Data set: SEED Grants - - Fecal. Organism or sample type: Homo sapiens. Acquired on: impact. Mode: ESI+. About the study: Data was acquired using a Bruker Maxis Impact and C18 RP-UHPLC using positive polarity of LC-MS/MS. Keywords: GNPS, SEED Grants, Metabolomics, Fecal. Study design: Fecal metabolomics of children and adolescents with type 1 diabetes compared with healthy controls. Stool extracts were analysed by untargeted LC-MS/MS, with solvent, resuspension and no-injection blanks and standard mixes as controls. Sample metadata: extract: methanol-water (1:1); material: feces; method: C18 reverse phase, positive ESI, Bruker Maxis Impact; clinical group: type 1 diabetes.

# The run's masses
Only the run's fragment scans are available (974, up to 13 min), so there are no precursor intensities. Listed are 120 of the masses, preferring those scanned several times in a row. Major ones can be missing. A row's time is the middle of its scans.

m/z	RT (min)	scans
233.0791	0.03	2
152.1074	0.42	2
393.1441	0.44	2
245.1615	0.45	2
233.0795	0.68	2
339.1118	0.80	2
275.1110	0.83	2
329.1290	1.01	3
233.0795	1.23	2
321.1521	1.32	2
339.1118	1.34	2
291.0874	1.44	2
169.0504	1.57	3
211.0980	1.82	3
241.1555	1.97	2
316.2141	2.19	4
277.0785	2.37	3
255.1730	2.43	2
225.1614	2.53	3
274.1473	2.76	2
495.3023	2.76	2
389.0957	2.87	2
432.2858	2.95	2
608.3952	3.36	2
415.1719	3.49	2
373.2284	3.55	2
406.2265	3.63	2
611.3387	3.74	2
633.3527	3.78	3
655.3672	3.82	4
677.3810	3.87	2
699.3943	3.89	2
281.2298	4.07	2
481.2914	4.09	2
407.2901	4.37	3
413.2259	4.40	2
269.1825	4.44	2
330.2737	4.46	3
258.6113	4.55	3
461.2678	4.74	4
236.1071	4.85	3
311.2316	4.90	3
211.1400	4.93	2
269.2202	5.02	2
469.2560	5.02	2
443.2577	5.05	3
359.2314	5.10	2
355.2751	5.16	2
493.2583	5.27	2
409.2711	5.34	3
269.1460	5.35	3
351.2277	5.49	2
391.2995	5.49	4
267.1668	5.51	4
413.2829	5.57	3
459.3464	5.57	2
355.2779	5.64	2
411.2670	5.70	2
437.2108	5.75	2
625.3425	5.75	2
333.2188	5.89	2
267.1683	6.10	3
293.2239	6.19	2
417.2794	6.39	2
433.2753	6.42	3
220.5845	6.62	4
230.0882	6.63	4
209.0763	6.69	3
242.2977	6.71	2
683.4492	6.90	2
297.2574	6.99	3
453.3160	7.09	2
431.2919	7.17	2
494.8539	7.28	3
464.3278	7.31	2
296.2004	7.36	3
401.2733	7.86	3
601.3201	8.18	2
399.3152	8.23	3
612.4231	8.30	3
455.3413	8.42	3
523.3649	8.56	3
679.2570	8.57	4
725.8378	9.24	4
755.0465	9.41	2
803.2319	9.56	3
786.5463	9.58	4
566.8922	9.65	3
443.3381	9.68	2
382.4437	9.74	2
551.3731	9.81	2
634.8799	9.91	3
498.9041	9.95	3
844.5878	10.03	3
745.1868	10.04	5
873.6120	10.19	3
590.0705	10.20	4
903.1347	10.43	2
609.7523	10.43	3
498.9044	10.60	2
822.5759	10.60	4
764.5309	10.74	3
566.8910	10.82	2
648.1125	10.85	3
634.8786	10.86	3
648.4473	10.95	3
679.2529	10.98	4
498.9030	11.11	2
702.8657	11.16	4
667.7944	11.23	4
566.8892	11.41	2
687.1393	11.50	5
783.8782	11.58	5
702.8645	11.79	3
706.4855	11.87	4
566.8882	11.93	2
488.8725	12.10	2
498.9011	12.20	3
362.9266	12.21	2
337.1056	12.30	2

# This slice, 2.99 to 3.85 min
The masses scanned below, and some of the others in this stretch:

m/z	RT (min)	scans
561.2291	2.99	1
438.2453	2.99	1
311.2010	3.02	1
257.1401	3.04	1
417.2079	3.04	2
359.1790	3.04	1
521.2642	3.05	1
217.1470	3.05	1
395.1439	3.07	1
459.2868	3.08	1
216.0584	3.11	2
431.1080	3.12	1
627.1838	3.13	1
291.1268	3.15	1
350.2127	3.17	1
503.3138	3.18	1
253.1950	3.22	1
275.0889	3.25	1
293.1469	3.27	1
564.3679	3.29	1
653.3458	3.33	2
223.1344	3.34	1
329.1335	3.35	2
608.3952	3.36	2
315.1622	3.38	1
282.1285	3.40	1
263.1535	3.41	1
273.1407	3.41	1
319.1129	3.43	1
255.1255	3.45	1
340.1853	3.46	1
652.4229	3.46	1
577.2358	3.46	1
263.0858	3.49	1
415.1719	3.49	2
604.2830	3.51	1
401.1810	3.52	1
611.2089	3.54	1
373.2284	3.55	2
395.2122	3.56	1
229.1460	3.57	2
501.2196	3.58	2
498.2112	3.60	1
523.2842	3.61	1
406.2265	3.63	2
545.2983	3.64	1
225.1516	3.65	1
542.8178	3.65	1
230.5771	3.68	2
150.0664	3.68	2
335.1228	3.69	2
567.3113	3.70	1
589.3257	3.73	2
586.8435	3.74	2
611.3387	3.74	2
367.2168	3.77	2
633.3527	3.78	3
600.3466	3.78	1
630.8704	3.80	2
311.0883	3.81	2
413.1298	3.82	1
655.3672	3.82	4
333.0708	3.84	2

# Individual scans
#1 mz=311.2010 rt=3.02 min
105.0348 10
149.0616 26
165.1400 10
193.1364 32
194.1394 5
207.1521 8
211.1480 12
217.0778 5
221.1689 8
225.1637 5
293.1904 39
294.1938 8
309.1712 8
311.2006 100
Best ion formula, uncertain: C16H27N2O4+. A better scan would help confirm this.

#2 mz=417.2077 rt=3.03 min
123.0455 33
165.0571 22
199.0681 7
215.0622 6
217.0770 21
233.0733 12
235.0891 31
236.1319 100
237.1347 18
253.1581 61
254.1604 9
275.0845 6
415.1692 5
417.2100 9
Ion C22H29N2O6+, likely [M+H]+ of C22H28N2O6; structure open. A better scan would help confirm this.
Peaks: 217.0770: C15H9N2+ | 123.0455: C7H7O2+
Possible structures for C22H28N2O6 [M+H]+ (probability): O=C(CCc1ccc(O)c(O)c1)NCCCCNC(=O)CCc1ccc(O)c(O)c1 (in silico): 0.15 | O=C(CCc1ccc(O)cc1O)NCCCCNC(=O)CCc1ccc(O)cc1O: 0.03 | none of these: 0.82

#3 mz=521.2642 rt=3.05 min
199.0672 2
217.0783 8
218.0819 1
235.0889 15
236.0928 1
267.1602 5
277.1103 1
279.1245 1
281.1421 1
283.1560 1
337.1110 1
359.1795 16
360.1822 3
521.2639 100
Best ion formula, uncertain: C22H42NaO12+. This ion alone may not settle the call.

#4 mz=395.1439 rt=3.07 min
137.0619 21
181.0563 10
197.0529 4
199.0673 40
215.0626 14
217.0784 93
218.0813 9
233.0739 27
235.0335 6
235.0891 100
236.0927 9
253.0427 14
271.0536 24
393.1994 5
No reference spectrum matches. Tentative formulas, best first: C22H23N2O3S+ 0.31; C18H23N2O8+ 0.10.

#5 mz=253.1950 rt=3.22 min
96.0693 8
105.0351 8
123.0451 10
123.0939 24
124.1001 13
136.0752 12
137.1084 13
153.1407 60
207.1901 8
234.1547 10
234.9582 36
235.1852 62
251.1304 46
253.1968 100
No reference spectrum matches. No confident formula. Precursor loses H2O to 235.1852, CH2O2 to 207.1901. By mass alone: 153.1407 C9H17N2+, 137.1084 C8H13N2+.

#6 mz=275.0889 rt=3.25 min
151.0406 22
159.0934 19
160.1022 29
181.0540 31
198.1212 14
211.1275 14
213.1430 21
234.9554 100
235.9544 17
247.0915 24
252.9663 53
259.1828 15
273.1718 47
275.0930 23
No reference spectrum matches. No confident formula.

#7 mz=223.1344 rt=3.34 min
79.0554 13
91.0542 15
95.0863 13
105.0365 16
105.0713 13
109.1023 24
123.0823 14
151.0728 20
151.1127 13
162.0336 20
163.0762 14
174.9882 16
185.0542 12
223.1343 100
Best ion formula, uncertain: C13H19O3+. A better scan would help confirm this.

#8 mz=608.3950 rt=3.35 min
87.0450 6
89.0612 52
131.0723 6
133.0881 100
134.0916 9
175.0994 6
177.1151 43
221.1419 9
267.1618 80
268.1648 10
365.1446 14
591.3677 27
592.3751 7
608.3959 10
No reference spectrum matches. No confident formula. Precursor loses NH3 to 591.3677. By mass alone: 89.0612 C4H9O2+, 87.0450 C4H7O2+. Possible markers: 89.0612 (polyethylene glycol unit).

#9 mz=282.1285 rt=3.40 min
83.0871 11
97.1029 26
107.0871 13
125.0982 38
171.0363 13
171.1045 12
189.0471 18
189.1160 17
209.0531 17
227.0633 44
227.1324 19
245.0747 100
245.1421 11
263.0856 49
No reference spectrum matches. No confident formula. By mass alone: 125.0982 C8H13O+, 107.0871 C8H11+, 97.1029 C7H13+, 83.0871 C6H11+.

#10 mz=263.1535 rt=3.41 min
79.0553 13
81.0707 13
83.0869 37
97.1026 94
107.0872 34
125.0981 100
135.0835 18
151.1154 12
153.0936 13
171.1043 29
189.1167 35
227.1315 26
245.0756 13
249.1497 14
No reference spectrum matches. No confident formula. Precursor loses 2 H2O to 227.1315. By mass alone: 125.0981 C8H13O+, 107.0872 C8H11+, 97.1026 C7H13+, 83.0869 C6H11+, 81.0707 C6H9+, 79.0553 C6H7+.

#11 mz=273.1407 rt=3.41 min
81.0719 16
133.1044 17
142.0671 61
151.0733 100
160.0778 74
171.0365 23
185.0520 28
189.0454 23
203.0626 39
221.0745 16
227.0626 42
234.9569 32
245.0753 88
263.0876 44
Probably not a sample metabolite as such: calcium adduct ion, CaC12H25O4+.

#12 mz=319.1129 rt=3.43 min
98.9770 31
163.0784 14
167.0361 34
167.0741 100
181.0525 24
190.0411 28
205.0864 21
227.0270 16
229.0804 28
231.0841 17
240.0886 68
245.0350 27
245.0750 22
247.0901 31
Best ion formula, uncertain: C15H20NaO6+. This ion alone may not settle the call. Much of the strong signal is not assigned to this ion.

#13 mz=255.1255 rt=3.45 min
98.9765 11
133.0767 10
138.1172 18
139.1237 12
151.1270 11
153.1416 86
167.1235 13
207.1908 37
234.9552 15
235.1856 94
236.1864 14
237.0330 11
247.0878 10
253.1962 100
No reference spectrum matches. No confident formula.

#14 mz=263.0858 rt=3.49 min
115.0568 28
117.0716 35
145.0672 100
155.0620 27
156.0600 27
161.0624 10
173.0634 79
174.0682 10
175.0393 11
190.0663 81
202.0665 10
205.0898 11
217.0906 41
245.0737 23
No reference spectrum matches. Tentative formulas, best first: C13H12FN2O3+ 0.25. Precursor loses H2O to 245.0737.

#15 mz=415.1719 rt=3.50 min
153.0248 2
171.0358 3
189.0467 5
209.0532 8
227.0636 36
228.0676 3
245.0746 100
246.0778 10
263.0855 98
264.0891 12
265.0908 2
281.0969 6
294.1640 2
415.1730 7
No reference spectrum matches. Tentative formulas, best first: C22H27N2O4S+ 0.09.

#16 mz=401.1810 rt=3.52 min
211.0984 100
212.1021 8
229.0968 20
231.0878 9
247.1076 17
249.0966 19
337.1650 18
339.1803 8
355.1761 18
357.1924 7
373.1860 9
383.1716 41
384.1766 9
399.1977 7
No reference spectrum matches. Tentative formulas, best first: C20H25N4O5+ 0.21. Precursor loses H2O to 383.1716, CH2O2 to 355.1761, CH2O2 + H2O to 337.1650.

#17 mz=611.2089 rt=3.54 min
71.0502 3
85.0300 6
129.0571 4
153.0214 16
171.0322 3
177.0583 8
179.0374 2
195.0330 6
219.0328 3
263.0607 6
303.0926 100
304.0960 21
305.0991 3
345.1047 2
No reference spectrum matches. Tentative formulas, best first: C27H35N2O14+ 0.11. By mass alone: 85.0300 C4H5O2+.

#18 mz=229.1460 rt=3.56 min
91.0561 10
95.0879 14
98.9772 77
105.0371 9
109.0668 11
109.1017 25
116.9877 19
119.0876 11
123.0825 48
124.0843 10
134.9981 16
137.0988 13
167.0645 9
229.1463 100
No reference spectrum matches. No confident formula. By mass alone: 123.0825 C8H11O+, 109.0668 C7H9O+.

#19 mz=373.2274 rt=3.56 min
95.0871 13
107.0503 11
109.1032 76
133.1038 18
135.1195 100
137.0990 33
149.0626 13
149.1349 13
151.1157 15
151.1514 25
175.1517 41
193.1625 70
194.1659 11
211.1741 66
Best ion formula, uncertain: C19H33O7+. A better scan would help confirm this. Much of the strong signal is not assigned to this ion.

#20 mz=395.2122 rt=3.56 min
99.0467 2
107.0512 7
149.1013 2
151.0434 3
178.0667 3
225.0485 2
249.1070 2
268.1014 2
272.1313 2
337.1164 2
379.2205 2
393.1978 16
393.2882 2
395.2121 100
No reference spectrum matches. Tentative formulas, best first: C19H31N4O3S+ 0.11.

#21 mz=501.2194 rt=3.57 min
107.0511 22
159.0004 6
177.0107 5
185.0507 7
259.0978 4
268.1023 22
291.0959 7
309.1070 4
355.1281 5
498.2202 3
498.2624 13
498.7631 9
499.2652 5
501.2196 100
Probably not a sample metabolite as such: calcium adduct ion, CaC18H39NO12+.

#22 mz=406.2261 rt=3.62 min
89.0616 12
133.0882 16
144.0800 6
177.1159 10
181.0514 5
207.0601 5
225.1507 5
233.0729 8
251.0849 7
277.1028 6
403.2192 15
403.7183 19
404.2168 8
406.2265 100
Best ion formula, uncertain: C22H32NO6+. This spectrum alone may not be enough to confirm it.

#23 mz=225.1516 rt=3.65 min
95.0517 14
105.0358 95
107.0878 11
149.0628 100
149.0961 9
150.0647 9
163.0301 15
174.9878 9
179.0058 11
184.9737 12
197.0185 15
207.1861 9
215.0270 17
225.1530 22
Best ion formula, uncertain: C13H21O3+. A better scan would help confirm this. Much of the strong signal is not assigned to this ion.

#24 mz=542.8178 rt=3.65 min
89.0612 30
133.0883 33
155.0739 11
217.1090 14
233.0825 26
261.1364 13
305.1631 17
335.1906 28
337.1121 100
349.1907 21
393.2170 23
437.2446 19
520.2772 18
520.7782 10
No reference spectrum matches. No confident formula. By mass alone: 89.0612 C4H9O2+. Possible markers: 89.0612 (polyethylene glycol unit).

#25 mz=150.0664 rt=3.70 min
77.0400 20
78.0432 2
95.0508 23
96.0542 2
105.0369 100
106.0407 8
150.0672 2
Ion C7H8N3O+, likely [M+H]+ of C7H7N3O; structure open. Much of the strong signal is not assigned to this ion.

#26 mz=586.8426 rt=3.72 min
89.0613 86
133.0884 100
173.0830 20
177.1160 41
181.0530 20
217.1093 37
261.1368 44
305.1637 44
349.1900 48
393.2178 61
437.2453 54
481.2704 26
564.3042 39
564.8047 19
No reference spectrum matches. No confident formula. By mass alone: 89.0613 C4H9O2+. Possible markers: 89.0613 (polyethylene glycol unit).

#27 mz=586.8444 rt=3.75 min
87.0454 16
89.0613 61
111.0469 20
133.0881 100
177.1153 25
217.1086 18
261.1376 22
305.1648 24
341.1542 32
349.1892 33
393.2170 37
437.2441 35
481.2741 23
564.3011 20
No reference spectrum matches. No confident formula. By mass alone: 89.0613 C4H9O2+, 87.0454 C4H7O2+. Possible markers: 89.0613 (polyethylene glycol unit).

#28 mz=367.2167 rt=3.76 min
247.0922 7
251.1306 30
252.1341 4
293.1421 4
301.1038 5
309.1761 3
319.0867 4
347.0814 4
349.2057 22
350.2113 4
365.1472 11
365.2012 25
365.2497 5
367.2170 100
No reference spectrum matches. Tentative formulas, best first: C17H35O6S+ 0.47. Precursor loses H2O to 349.2057.

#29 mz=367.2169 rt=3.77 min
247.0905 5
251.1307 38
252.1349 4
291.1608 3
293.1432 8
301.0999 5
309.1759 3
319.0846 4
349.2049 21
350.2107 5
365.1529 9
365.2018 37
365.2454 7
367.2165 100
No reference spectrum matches. Tentative formulas, best first: C17H35O6S+ 0.13. Precursor loses H2O to 349.2049.

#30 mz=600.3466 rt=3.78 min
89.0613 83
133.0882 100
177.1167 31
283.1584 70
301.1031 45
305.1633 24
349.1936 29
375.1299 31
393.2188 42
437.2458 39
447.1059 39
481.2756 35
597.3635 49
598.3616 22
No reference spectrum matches. No confident formula. By mass alone: 89.0613 C4H9O2+. Possible markers: 89.0613 (polyethylene glycol unit).

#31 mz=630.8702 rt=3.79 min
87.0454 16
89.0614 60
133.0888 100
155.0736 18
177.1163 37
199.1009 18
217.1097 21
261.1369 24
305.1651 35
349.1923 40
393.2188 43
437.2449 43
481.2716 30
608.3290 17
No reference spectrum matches. No confident formula. By mass alone: 89.0614 C4H9O2+, 87.0454 C4H7O2+. Possible markers: 89.0614 (polyethylene glycol unit).

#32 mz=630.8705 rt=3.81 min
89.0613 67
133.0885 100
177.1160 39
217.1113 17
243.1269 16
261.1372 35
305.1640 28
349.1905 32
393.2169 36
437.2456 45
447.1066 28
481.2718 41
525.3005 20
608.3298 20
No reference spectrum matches. No confident formula. By mass alone: 89.0613 C4H9O2+. Possible markers: 89.0613 (polyethylene glycol unit).

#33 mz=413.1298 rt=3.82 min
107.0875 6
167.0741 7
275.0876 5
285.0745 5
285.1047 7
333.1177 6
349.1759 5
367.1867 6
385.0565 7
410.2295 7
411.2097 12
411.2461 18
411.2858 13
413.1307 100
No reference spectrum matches. No confident formula. By mass alone: 107.0875 C8H11+.

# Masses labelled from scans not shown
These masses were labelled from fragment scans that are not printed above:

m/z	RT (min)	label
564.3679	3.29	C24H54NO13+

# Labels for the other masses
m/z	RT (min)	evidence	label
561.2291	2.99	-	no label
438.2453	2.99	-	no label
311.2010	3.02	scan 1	tentatively C16H27N2O4+
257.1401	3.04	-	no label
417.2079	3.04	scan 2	probably C22H28N2O6 [M+H]+
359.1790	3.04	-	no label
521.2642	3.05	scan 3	tentatively C22H42NaO12+
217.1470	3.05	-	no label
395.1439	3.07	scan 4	no label
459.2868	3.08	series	likely an ethoxylated polymer, one of a series with steps of C2H4O
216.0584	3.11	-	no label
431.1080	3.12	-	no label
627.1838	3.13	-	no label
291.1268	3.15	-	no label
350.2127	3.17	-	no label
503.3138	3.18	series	likely an ethoxylated polymer, one of a series with steps of C2H4O
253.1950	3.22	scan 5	no label
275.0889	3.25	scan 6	no label
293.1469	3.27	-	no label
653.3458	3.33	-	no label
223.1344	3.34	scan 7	tentatively C13H19O3+
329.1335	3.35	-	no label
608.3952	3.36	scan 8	no label
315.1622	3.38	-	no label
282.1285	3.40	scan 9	no label
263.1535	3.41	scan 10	no label
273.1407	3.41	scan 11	probably a calcium adduct ion
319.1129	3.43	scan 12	tentatively C15H20NaO6+ (the spectrum may be mixed)
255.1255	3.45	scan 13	no label
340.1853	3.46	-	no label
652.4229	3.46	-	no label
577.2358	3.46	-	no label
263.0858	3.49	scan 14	no label
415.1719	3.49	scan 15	no label
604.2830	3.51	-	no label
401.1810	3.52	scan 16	no label
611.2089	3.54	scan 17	no label
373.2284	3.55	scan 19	tentatively C19H33O7+ (the spectrum may be mixed)
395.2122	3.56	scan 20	no label
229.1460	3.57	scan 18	no label
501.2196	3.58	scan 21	probably a calcium adduct ion
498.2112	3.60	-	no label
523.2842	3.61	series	likely an ethoxylated polymer, one of a series with steps of C2H4O
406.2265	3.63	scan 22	tentatively C22H32NO6+
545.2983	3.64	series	likely an ethoxylated polymer, one of a series with steps of C2H4O
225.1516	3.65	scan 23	tentatively C13H21O3+ (the spectrum may be mixed)
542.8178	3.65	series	likely an ethoxylated polymer, one of a series with steps of C2H4O
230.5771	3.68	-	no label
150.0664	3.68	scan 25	probably C7H7N3O [M+H]+ (the spectrum may be mixed)
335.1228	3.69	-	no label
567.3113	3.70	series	likely an ethoxylated polymer, one of a series with steps of C2H4O
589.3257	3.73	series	likely an ethoxylated polymer, one of a series with steps of C2H4O
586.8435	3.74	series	likely an ethoxylated polymer, one of a series with steps of C2H4O
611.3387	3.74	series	likely an ethoxylated polymer, one of a series with steps of C2H4O
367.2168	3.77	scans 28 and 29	no label
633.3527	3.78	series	likely an ethoxylated polymer, one of a series with steps of C2H4O
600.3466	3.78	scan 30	no label
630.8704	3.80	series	likely an ethoxylated polymer, one of a series with steps of C2H4O
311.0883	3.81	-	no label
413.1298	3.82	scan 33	no label
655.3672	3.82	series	likely an ethoxylated polymer, one of a series with steps of C2H4O
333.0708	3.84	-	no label